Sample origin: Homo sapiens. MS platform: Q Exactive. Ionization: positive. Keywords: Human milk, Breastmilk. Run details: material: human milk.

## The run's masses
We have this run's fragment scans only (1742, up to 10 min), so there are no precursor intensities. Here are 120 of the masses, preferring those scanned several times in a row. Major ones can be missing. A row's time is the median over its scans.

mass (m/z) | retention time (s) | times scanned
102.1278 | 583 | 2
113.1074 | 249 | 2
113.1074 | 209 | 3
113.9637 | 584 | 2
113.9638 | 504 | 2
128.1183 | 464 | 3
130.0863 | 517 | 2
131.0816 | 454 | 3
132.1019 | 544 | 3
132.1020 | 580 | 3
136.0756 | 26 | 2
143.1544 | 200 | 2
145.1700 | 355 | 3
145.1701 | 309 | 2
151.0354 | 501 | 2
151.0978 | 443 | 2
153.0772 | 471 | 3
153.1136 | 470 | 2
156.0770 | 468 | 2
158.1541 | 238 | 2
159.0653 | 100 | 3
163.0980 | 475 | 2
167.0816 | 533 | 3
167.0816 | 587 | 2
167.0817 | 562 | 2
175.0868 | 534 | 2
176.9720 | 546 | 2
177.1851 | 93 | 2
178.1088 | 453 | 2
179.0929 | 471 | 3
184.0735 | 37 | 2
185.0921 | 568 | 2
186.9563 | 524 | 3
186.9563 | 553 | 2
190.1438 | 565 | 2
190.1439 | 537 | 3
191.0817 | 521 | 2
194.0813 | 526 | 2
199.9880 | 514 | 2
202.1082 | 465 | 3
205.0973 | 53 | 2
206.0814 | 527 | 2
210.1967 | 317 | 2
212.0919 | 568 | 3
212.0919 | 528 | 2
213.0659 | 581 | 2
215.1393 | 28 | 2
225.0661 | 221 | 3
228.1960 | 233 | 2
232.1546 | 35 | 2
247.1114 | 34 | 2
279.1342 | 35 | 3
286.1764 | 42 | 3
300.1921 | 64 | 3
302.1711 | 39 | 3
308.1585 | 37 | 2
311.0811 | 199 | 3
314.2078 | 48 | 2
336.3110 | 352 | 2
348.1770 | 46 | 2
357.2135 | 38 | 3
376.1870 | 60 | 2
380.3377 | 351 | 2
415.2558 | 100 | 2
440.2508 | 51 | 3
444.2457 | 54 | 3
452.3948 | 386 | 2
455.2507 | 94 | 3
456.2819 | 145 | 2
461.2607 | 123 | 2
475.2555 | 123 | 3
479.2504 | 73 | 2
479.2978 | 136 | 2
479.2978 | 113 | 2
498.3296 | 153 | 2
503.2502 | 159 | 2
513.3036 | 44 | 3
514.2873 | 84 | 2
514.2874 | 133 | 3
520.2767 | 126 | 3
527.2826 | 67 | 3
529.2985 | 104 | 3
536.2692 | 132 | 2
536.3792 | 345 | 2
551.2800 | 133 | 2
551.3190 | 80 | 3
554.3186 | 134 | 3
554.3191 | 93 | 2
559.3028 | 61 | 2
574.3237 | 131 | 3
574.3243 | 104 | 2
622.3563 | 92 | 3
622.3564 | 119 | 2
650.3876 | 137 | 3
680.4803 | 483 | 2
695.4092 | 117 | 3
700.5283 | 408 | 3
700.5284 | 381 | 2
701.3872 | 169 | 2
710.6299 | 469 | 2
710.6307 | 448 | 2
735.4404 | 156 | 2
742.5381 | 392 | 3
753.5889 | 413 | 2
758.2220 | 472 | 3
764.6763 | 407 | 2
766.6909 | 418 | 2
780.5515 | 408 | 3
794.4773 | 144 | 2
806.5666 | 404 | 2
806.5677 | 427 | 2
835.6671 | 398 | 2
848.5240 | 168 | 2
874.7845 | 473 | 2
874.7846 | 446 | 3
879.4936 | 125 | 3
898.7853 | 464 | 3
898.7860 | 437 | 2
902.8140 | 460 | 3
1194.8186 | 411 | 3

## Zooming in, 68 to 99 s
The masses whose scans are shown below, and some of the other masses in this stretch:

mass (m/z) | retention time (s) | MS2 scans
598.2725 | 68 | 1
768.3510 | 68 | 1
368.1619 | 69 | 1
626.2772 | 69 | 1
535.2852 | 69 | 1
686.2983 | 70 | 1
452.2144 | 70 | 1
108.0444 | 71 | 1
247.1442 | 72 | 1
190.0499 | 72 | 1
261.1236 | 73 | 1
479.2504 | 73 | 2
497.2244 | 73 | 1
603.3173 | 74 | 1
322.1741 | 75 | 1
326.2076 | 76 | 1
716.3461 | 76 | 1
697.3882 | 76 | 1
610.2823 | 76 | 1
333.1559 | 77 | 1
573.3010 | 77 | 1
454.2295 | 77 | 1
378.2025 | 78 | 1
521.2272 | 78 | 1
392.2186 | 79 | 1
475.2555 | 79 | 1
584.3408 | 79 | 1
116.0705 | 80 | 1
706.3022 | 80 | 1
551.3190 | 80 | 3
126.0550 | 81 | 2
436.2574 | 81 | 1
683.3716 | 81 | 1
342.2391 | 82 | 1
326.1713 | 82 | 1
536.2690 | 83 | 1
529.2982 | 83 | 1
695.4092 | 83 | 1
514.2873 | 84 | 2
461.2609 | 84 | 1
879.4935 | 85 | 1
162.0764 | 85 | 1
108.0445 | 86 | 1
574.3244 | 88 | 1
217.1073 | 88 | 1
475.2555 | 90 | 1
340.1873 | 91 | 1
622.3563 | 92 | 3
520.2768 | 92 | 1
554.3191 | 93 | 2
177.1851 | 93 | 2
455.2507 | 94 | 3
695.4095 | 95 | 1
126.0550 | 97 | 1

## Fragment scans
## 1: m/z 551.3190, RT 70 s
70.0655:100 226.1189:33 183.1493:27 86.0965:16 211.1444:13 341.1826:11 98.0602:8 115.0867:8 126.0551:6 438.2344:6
Peaks explained: 226.1189 C10H16N3O3+, 70.0655 C4H8N+. Ion C26H43N6O7+, likely [M+H]+ of C26H42N6O7; structure open. Likely class: Polypeptides.

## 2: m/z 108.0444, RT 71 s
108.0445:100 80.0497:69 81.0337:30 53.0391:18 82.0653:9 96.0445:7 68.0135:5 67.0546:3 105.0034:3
Composition C6H6NO+; not identified further.
Structure candidates, most likely first: 0.09 3-amino-4-hydroxycyclohexa-2,5-dien-1-one, NC1=CC(=O)C=CC1O as [M+H-H2O]+; 0.05 Pyridine-3-carbaldehyde, O=Cc1cccnc1 as [M+H]+; 0.86 none of these

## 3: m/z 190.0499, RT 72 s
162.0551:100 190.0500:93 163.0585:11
Ion C10H8NO3+, likely [M+H]+ of C10H7NO3; structure open.
Structure candidates for C10H7NO3 [M+H]+, most likely first: 0.37 Kynurenic acid, O=C(O)c1cc(=O)c2ccccc2[nH]1; 0.63 none of these

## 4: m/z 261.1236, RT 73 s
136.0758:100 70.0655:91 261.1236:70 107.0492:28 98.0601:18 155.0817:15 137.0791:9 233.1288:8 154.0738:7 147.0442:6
Putatively cyclo(tyrosyl-prolyl) (C14H16N2O3, [M+H]+): O=C1C(Cc2ccc(O)cc2)N=C(O)C2CCCN12. Belongs to Organic acids and derivatives > Carboxylic acids and derivatives.

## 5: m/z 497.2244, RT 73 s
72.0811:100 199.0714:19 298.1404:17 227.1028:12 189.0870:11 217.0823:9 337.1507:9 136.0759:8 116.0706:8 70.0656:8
Low-mass fragments fit 136.0759 C8H10NO+, 116.0706 C5H10NO2+, 72.0811 C4H10N+, 70.0656 C4H8N+. Ranked ion formulas (unconfirmed): C22H33N4O9+ 0.17.

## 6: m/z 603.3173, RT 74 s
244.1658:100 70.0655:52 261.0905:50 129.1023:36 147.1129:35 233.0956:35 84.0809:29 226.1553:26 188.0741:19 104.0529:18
Ion C26H47N6O8S+, likely [M+H]+ of C26H46N6O8S; structure open.
Structure candidates for C26H46N6O8S [M+H]+, most likely first: 0.11 CSCCC(NC(=O)CCC(N)C(=O)O)C(=O)NC(C(=O)N1CCCC1C(=O)NC(CCCCN)C(=O)O)C(C)C (in silico); 0.05 CSCCC(NC(=O)C1CCCN1C(=O)C(N)C(C)C)C(=O)NC(CCC(=O)O)C(=O)NC(CCCCN)C(=O)O; 0.84 none of these

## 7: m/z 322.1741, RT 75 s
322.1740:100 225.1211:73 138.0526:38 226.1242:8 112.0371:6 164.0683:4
Fragments: 225.1211 C9H18N2NaO3+, 138.0526 C5H9NNaO2+. Ion C14H25N3NaO4+, likely [M+Na]+ of C14H25N3O4; structure open.
Structure candidates for C14H25N3O4 [M+Na]+, most likely first: 0.07 Ala-Leu-Pro, CC(C)CC(NC(=O)C(C)N)C(=O)N1CCCC1C(=O)O; 0.05 Ala-Ile-Pro, CCC(C)C(NC(=O)C(C)N)C(=O)N1CCCC1C(=O)O; 0.88 none of these

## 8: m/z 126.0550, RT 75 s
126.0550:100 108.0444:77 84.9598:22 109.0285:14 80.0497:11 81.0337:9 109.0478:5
Composition C6H8NO2+; not identified further. Likely class: Phenols. May be an in-source fragment.

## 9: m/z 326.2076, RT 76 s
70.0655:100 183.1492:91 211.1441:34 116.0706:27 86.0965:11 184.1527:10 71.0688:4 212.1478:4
Assigned ions: 211.1441 C11H19N2O2+, 183.1492 C10H19N2O+, 116.0706 C5H10NO2+, 70.0655 C4H8N+. Ion C16H28N3O4+, likely [M+H]+ of C16H27N3O4; structure open. Likely class: Carboxylic acids and derivatives.
Structure candidates for C16H27N3O4 [M+H]+, most likely first: 0.21 Pro-Leu-Pro, CC(C)CC(NC(=O)C1CCCN1)C(=O)N1CCCC1C(=O)O; 0.18 Pro-Ile-Pro, CCC(C)C(NC(=O)C1CCCN1)C(=O)N1CCCC1C(=O)O; 0.61 none of these

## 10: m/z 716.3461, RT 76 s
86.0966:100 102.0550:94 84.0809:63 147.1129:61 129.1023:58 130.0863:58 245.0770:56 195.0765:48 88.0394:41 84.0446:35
Tentative composition C36H52Cl2N7O4+. This ion alone may not settle the call.

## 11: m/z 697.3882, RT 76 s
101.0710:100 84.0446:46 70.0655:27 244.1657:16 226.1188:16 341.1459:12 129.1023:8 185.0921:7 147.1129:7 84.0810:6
Low-mass fragments fit 147.1129 C6H15N2O2+, 129.1023 C6H13N2O+, 101.0710 C4H9N2O+, 84.0446 C4H6NO+, 70.0655 C4H8N+.

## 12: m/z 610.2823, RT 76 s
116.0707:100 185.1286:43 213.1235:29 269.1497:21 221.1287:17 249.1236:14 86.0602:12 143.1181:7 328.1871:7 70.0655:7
Low-mass fragments fit 143.1181 C7H15N2O+, 116.0707 C5H10NO2+, 86.0602 C4H8NO+, 70.0655 C4H8N+. Ranked ion formulas (unconfirmed): C25H44N3O14+ 0.35.

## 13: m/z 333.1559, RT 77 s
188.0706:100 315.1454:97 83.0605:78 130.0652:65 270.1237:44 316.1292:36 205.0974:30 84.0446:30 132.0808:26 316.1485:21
Neutral losses: NH3 to 316.1292, H2O to 315.1454. [M+H]+ of C16H20N4O4; a weak lead is Glutaminyl-tryptophan, NC(=O)CCC(N)C(=O)NC(Cc1c[nH]c2ccccc12)C(=O)O or something close to it. Likely class: Carboxylic acids and derivatives.

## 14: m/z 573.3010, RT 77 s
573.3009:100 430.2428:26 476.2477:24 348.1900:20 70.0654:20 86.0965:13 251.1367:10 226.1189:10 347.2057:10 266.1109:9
Comes out with scan 1, and together they fit one molecule, C26H42N6O7, as [M+H]+ there and [M+Na]+ here. That would make the ion C26H42N6NaO7+.
Structure candidates for C26H42N6O7 [M+Na]+, most likely first: 0.07 CCC(C)C(NC(=O)C1CCCN1C(=O)C(CCC(N)=O)NC(=O)C1CCCN1)C(=O)N1CCCC1C(=O)O; 0.05 CCC(C)C(N)C(=O)N1CCCC1C(=O)N1CCCC1C(=O)NC(CCC(N)=O)C(=O)N1CCCC1C(=O)O (in silico); 0.04 CC(C)CC(N)C(=O)N1CCCC1C(=O)N1CCCC1C(=O)NC(CCC(N)=O)C(=O)N1CCCC1C(=O)O (in silico); 0.84 none of these

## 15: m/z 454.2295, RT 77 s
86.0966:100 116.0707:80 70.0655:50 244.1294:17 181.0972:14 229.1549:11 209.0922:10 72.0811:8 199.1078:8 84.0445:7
Low-mass fragments fit 116.0707 C5H10NO2+, 86.0966 C5H12N+, 84.0445 C4H6NO+, 72.0811 C4H10N+, 70.0655 C4H8N+.

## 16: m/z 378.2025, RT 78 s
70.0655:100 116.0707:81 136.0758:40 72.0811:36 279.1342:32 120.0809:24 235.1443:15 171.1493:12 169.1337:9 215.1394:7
Low-mass fragments fit 136.0758 C8H10NO+, 120.0809 C8H10N+, 116.0707 C5H10NO2+, 72.0811 C4H10N+, 70.0655 C4H8N+. Ranked ion formulas (unconfirmed): C19H28N3O5+ 0.50. The first would be C19H27N3O5 as [M+H]+.

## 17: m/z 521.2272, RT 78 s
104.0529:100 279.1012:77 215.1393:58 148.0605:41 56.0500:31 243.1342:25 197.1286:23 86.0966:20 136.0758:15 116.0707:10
Low-mass fragments fit 148.0605 C5H10NO4+, 136.0758 C8H10NO+, 116.0707 C5H10NO2+, 86.0966 C5H12N+, 56.0500 C3H6N+.

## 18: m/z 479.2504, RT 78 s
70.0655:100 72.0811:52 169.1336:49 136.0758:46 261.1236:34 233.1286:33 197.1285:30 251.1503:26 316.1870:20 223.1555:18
Ion C23H35N4O7+, likely [M+H]+ of C23H34N4O7; structure open. Likely class: Polypeptides.
Structure candidates for C23H34N4O7 [M+H]+, most likely first: 0.16 CC(C)C(NC(=O)C1CCCN1C(=O)C(N)Cc1ccc(O)cc1)C(=O)NC(C(=O)O)C(C)O (in silico); 0.84 none of these

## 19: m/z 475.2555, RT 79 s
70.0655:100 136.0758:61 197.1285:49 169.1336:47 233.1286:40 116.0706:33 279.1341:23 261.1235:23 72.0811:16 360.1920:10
Ion C24H35N4O6+, likely [M+H]+ of C24H34N4O6; structure open. Likely class: Polypeptides.
Structure candidates for C24H34N4O6 [M+H]+, most likely first: 0.22 CC(C)C(N)C(=O)N1CCCC1C(=O)NC(Cc1ccc(O)cc1)C(=O)N1CCCC1C(=O)O (in silico); 0.78 none of these

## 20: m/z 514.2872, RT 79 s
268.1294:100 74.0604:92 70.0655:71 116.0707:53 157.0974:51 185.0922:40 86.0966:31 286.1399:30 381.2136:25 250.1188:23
Ion C23H40N5O8+, likely [M+H]+ of C23H39N5O8; structure open. Likely class: Polypeptides.

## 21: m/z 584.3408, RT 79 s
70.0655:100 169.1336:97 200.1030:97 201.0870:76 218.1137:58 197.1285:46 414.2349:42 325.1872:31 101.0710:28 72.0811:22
Ion C26H46N7O8+, likely [M+H]+ of C26H45N7O8; structure open.

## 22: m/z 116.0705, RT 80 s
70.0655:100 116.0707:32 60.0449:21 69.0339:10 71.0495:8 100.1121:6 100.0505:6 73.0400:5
Composition C5H10NO2+; not identified further. Likely class: Carboxylic acids and derivatives. May be an in-source fragment.

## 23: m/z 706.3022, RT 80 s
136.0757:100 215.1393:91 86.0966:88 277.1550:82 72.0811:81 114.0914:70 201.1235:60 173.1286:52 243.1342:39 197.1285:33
Low-mass fragments fit 173.1286 C8H17N2O2+, 136.0757 C8H10NO+, 114.0914 C6H12NO+, 86.0966 C5H12N+, 72.0811 C4H10N+.

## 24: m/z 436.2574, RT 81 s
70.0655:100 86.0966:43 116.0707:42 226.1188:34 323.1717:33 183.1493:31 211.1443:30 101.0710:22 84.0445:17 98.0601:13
Low-mass fragments fit 116.0707 C5H10NO2+, 101.0710 C4H9N2O+, 86.0966 C5H12N+, 84.0445 C4H6NO+, 70.0655 C4H8N+.

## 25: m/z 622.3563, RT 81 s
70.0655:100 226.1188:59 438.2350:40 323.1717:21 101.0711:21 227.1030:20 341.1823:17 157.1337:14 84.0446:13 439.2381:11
Assigned product ions: 438.2350 C20H32N5O6+, 323.1717 C15H23N4O4+, 227.1030 C10H15N2O4+, 226.1188 C10H16N3O3+, 101.0711 C4H9N2O+, 70.0655 C4H8N+. Ion C29H48N7O8+, likely [M+H]+ of C29H47N7O8; structure open. Likely class: Polypeptides.

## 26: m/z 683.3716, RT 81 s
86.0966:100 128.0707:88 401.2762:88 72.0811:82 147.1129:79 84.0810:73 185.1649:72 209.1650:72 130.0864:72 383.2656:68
Low-mass fragments fit 147.1129 C6H15N2O2+, 128.0707 C6H10NO2+, 86.0966 C5H12N+, 84.0810 C5H10N+, 72.0811 C4H10N+. Ranked ion formulas (unconfirmed): C29H55N4O14+ 0.56.

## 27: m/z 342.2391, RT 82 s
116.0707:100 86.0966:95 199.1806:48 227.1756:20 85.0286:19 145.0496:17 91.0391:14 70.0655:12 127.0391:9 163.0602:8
Fragment formulas: 199.1806 C11H23N2O+, 116.0707 C5H10NO2+, 86.0966 C5H12N+. [M+H]+ of C17H31N3O4; a weak lead is Ile-Ile-Pro, CCC(C)C(N)C(=O)NC(C(=O)N1CCCC1C(=O)O)C(C)CC or something close to it. Likely class: Carboxylic acids and derivatives.
Structure candidates for C17H31N3O4 [M+H]+, most likely first: 0.25 Ile-Ile-Pro, CCC(C)C(N)C(=O)NC(C(=O)N1CCCC1C(=O)O)C(C)CC; 0.08 Ile-Leu-Pro, CCC(C)C(N)C(=O)NC(CC(C)C)C(=O)N1CCCC1C(=O)O; 0.05 Leu-Ile-Pro, CCC(C)C(NC(=O)C(N)CC(C)C)C(=O)N1CCCC1C(=O)O; 0.05 Leu-Leu-Pro, CC(C)CC(N)C(=O)NC(CC(C)C)C(=O)N1CCCC1C(=O)O; 0.57 none of these

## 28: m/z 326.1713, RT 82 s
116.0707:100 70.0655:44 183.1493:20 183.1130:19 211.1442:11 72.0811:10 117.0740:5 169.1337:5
Composition C15H24N3O5+; not identified further. Likely class: Carboxylic acids and derivatives.
Structure candidates, most likely first: 0.10 Glu-Val-Pro, CC(C)C(NC(=O)C(N)CCC(=O)O)C(=O)N1CCCC1C(=O)O as [M+H-H2O]+; 0.07 CC(C)C(NC(=O)C1CCC(=O)N1)C(=O)N1CCCC1C(=O)O as [M+H]+ (in silico); 0.83 none of these

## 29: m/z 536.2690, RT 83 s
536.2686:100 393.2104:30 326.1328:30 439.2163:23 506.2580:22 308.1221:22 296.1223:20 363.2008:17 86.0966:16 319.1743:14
Elutes with scan 20, and together they fit one molecule, C23H39N5O8, as [M+H]+ there and [M+Na]+ here. So this ion is probably C23H39N5NaO8+.

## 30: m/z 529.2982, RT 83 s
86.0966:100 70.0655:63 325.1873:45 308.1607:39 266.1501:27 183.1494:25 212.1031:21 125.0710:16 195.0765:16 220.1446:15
Ion C23H41N6O8+, likely [M+H]+ of C23H40N6O8; structure open. Likely class: Polypeptides.
Structure candidates for C23H40N6O8 [M+H]+, most likely first: 0.10 CCC(C)C(NC(=O)C1CCCN1C(=O)C(N)CC(N)=O)C(=O)NC(CO)C(=O)NC(C(=O)O)C(C)C (in silico); 0.90 none of these

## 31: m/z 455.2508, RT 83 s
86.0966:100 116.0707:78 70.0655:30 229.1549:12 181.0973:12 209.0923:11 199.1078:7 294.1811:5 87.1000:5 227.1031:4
Ion C21H35N4O7+, likely [M+H]+ of C21H34N4O7; structure open. Likely class: Polypeptides.
Structure candidates for C21H34N4O7 [M+H]+, most likely first: 0.15 CCC(C)C(NC(=O)C1CCCN1C(=O)C(N)CCC(=O)O)C(=O)N1CCCC1C(=O)O (in silico); 0.85 none of these

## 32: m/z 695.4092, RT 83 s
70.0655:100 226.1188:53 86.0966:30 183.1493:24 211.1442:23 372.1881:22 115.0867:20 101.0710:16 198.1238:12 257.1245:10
Ion C32H55N8O9+, likely [M+H]+ of C32H54N8O9; structure open. Likely class: Polypeptides.

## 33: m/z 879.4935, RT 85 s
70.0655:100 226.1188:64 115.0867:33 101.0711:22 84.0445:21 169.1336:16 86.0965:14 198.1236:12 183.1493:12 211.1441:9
Low-mass fragments fit 169.1336 C9H17N2O+, 115.0867 C5H11N2O+, 101.0711 C4H9N2O+, 84.0445 C4H6NO+, 70.0655 C4H8N+.

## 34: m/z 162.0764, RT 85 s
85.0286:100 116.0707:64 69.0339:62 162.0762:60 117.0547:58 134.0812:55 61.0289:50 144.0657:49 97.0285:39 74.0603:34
Composition C6H12NO4+; not identified further.

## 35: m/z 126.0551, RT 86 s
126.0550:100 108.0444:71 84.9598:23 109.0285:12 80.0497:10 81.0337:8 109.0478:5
Ion C6H8NO2+, likely [M+H]+ of C6H7NO2; structure open. Likely class: Phenols.
Structure candidates for C6H7NO2 [M+H]+, most likely first: 0.06 4-aminobenzene-1,3-diol, Nc1ccc(O)cc1O; 0.06 4-Aminocatechol, Nc1ccc(O)c(O)c1; 0.06 3-aminobenzene-1,2-diol, Nc1cccc(O)c1O; 0.05 2-aminobenzene-1,3-diol, Nc1c(O)cccc1O; 0.04 aminohydroquinone, Nc1cc(O)ccc1O; 0.73 none of these

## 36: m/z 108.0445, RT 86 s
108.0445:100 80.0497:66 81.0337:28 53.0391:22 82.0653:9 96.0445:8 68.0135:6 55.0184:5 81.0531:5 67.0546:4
Assigned ions: 81.0337 C5H5O+, 80.0497 C5H6N+, 68.0135 C3H2NO+, 53.0391 C4H5+. Composition C6H6NO+; not identified further.
Structure candidates, most likely first: 0.09 3-amino-4-hydroxycyclohexa-2,5-dien-1-one, NC1=CC(=O)C=CC1O as [M+H-H2O]+; 0.05 Pyridine-3-carbaldehyde, O=Cc1cccnc1 as [M+H]+; 0.86 none of these

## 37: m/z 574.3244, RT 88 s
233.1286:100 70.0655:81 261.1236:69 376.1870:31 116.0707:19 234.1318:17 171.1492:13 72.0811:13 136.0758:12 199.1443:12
Ion C29H44N5O7+, likely [M+H]+ of C29H43N5O7; structure open. Likely class: Polypeptides.
Structure candidates for C29H43N5O7 [M+H]+, most likely first: 0.16 CC(C)C(N)C(=O)NC(C(=O)N1CCCC1C(=O)NC(Cc1ccc(O)cc1)C(=O)N1CCCC1C(=O)O)C(C)C (in silico); 0.84 none of these

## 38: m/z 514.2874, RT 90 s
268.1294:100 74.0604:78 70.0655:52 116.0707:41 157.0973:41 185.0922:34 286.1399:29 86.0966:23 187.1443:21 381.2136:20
Ion C23H40N5O8+, likely [M+H]+ of C23H39N5O8; structure open. Likely class: Polypeptides.

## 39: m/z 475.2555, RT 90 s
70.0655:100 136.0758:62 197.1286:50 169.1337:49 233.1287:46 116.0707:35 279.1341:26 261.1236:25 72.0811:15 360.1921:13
Ion C24H35N4O6+, likely [M+H]+ of C24H34N4O6; structure open. Likely class: Polypeptides.
Structure candidates for C24H34N4O6 [M+H]+, most likely first: 0.22 CC(C)C(N)C(=O)N1CCCC1C(=O)NC(Cc1ccc(O)cc1)C(=O)N1CCCC1C(=O)O (in silico); 0.78 none of these

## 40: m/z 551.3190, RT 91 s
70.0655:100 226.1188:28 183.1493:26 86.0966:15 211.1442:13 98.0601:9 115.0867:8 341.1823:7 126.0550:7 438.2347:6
Fragments: 226.1188 C10H16N3O3+, 70.0655 C4H8N+. Ion C26H43N6O7+, likely [M+H]+ of C26H42N6O7; structure open. Likely class: Polypeptides.

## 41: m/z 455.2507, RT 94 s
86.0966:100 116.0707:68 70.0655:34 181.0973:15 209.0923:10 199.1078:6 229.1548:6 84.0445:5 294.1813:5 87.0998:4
Fragment formulas: 116.0707 C5H10NO2+, 86.0966 C5H12N+, 70.0655 C4H8N+. Ion C21H35N4O7+, likely [M+H]+ of C21H34N4O7; structure open. Likely class: Polypeptides.
Structure candidates for C21H34N4O7 [M+H]+, most likely first: 0.15 CCC(C)C(NC(=O)C1CCCN1C(=O)C(N)CCC(=O)O)C(=O)N1CCCC1C(=O)O (in silico); 0.85 none of these

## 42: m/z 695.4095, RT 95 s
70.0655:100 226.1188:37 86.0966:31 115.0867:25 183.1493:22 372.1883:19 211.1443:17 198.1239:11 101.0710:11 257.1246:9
Peaks explained: 226.1188 C10H16N3O3+, 70.0655 C4H8N+. Ion C32H55N8O9+, likely [M+H]+ of C32H54N8O9; structure open. Likely class: Polypeptides.

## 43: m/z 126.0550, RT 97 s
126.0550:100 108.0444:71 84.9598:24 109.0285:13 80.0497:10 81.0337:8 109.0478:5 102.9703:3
Peaks explained: 109.0285 C6H5O2+, 108.0444 C6H6NO+, 81.0337 C5H5O+, 80.0497 C5H6N+. Ion C6H8NO2+, likely [M+H]+ of C6H7NO2; structure open. Likely class: Phenols.
Structure candidates for C6H7NO2 [M+H]+, most likely first: 0.06 4-aminobenzene-1,3-diol, Nc1ccc(O)cc1O; 0.06 4-Aminocatechol, Nc1ccc(O)c(O)c1; 0.06 3-aminobenzene-1,2-diol, Nc1cccc(O)c1O; 0.05 2-aminobenzene-1,3-diol, Nc1c(O)cccc1O; 0.04 aminohydroquinone, Nc1cc(O)ccc1O; 0.73 none of these

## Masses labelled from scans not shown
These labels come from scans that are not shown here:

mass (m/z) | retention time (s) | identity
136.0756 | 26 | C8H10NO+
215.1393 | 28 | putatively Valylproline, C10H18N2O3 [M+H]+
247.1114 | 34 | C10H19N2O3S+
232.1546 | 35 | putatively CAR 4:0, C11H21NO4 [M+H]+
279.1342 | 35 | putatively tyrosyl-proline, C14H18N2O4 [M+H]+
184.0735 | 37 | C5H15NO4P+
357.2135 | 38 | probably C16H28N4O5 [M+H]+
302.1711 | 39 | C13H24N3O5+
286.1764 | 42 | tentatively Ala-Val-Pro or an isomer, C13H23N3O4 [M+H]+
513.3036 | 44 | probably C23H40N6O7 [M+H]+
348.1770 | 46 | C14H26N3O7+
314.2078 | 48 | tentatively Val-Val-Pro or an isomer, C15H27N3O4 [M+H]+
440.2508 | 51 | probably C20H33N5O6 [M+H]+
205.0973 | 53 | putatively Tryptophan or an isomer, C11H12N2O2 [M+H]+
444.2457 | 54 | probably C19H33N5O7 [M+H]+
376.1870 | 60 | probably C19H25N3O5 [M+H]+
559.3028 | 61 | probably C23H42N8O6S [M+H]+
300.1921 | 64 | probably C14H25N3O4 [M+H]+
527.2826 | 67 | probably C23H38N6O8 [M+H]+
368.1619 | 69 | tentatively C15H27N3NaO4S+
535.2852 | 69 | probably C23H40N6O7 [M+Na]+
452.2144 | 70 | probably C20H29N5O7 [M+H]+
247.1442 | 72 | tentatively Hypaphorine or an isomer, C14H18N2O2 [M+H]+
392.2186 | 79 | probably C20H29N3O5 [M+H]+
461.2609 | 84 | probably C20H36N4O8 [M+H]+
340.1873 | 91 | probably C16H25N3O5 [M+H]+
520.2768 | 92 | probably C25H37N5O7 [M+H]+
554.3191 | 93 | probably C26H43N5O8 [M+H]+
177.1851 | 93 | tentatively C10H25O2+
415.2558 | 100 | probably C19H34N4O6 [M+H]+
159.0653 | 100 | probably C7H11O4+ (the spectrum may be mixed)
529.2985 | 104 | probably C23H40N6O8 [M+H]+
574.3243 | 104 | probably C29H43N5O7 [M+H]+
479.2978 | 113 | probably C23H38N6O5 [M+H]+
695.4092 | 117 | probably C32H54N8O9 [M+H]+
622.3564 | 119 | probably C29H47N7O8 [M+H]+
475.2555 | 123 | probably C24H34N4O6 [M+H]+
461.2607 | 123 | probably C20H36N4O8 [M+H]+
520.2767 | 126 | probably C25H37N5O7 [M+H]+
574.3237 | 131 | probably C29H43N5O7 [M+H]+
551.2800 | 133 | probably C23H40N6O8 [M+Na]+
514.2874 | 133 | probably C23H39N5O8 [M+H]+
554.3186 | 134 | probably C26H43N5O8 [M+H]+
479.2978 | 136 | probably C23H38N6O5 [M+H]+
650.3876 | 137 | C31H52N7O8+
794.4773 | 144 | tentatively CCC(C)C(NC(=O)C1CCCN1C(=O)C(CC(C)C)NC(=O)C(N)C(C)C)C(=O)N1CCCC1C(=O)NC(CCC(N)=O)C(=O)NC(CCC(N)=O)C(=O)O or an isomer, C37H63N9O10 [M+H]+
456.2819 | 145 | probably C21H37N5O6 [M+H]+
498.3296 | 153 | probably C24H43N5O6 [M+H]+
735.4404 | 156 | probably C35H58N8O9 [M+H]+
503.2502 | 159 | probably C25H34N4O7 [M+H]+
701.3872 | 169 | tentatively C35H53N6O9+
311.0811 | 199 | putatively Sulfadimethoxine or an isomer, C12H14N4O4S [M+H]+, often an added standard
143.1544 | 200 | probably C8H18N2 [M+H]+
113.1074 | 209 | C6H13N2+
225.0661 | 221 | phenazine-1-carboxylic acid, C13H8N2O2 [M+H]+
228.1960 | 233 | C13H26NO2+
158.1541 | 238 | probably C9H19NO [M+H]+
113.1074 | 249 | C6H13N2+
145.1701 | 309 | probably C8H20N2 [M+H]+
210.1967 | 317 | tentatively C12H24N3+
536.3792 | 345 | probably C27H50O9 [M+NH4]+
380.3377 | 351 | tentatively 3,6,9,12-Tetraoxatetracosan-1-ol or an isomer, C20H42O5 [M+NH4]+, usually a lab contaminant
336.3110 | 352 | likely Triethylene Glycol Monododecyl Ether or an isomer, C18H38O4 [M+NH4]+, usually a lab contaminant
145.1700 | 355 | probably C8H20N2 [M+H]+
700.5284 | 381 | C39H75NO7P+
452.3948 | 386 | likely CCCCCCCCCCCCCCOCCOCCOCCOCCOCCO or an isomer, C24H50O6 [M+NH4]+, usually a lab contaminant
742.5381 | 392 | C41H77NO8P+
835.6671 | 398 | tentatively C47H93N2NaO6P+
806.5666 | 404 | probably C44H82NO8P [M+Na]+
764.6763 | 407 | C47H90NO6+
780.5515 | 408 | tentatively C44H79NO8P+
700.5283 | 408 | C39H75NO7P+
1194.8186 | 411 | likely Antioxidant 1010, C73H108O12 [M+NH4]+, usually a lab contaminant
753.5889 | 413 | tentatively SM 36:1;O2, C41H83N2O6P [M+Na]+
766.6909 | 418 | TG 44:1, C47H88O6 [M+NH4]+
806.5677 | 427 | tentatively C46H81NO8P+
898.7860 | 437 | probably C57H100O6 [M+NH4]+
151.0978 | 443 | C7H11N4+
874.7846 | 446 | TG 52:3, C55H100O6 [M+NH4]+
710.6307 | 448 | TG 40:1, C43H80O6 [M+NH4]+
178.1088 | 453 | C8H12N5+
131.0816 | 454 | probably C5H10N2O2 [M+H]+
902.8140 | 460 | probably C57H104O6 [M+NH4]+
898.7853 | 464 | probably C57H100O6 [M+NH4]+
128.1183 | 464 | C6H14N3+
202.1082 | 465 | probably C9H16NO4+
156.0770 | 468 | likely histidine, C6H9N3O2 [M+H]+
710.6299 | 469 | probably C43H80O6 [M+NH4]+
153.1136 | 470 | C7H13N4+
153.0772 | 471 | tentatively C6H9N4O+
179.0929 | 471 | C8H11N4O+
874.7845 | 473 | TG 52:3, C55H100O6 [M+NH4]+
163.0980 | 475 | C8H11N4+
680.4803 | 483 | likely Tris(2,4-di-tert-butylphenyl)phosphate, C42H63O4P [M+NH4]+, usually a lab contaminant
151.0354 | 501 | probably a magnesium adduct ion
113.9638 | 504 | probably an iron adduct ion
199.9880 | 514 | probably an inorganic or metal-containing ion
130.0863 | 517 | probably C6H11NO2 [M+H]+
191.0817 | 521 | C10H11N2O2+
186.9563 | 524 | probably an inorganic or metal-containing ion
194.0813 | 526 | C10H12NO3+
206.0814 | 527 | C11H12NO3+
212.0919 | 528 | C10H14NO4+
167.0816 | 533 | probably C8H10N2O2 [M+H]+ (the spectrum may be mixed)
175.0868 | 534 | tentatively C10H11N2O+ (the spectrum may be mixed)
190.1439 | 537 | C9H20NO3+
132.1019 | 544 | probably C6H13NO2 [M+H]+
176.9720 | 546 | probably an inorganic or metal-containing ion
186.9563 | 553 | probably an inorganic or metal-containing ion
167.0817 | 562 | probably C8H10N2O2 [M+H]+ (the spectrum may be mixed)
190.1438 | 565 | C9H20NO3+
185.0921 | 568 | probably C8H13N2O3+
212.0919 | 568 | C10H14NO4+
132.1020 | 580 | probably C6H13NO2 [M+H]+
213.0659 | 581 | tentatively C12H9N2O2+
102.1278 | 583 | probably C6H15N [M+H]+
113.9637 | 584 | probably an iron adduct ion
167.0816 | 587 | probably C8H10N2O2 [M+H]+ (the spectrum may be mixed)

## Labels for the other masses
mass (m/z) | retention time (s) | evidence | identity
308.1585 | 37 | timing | probably [M+Na]+ of the molecule that gives 286.1764 (tentatively Ala-Val-Pro or an isomer)
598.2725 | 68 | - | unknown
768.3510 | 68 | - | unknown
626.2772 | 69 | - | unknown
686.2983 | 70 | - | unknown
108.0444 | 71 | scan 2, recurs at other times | C6H6NO+ (perhaps background, or a peak's tail)
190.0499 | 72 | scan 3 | probably C10H7NO3 [M+H]+
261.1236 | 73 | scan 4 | putatively cyclo(tyrosyl-prolyl), C14H16N2O3 [M+H]+
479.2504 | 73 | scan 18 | probably C23H34N4O7 [M+H]+
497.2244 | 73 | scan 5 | unknown
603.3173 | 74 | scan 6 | probably C26H46N6O8S [M+H]+
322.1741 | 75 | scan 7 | probably C14H25N3O4 [M+Na]+
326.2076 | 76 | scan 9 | probably C16H27N3O4 [M+H]+
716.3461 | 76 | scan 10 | tentatively C36H52Cl2N7O4+
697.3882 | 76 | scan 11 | unknown
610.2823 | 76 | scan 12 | unknown
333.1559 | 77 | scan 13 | tentatively Glutaminyl-tryptophan or an isomer, C16H20N4O4 [M+H]+
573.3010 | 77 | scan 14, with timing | probably [M+Na]+ of the molecule that gives 551.3190 (C26H42N6O7)
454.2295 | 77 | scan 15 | unknown
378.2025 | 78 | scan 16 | unknown
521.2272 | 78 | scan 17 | unknown
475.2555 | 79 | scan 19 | probably C24H34N4O6 [M+H]+
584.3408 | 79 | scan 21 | probably C26H45N7O8 [M+H]+
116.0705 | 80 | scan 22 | C5H10NO2+
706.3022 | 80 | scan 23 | unknown
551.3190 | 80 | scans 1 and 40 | probably C26H42N6O7 [M+H]+
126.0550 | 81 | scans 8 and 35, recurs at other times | probably C6H7NO2 [M+H]+ (perhaps background, or a peak's tail)
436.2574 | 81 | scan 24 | unknown
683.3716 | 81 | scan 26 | unknown
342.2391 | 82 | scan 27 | tentatively Ile-Ile-Pro or an isomer, C17H31N3O4 [M+H]+
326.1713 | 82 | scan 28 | C15H24N3O5+
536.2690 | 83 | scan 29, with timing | probably [M+Na]+ of the molecule that gives 514.2873 (C23H39N5O8)
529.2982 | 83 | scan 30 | probably C23H40N6O8 [M+H]+
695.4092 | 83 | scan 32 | probably C32H54N8O9 [M+H]+
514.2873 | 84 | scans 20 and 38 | probably C23H39N5O8 [M+H]+
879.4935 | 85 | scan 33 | unknown
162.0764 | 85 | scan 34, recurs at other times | C6H12NO4+ (perhaps background, or a peak's tail)
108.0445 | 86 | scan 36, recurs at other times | C6H6NO+ (perhaps background, or a peak's tail)
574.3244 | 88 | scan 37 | probably C29H43N5O7 [M+H]+
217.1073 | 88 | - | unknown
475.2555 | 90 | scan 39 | probably C24H34N4O6 [M+H]+
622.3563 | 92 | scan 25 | probably C29H47N7O8 [M+H]+
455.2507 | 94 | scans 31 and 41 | probably C21H34N4O7 [M+H]+
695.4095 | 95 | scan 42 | probably C32H54N8O9 [M+H]+
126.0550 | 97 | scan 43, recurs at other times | probably C6H7NO2 [M+H]+ (perhaps background, or a peak's tail)
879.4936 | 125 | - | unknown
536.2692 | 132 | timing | probably [M+Na]+ of the molecule that gives 514.2874 (C23H39N5O8)
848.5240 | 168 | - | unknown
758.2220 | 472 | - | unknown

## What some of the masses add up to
- At 42 s, 2 masses probably come from one molecule, tentatively Ala-Val-Pro or an isomer (C13H23N3O4): 286.1764 [M+H]+ and 308.1585 [M+Na]+.
- At 80 s, 2 masses probably come from one molecule, C26H42N6O7: 551.3190 [M+H]+ and 573.3010 [M+Na]+.
- At 84 s, 2 masses probably come from one molecule, C23H39N5O8: 514.2873 [M+H]+ and 536.2690 [M+Na]+.
- At 133 s, 2 masses probably come from one molecule, C23H39N5O8: 514.2874 [M+H]+ and 536.2692 [M+Na]+.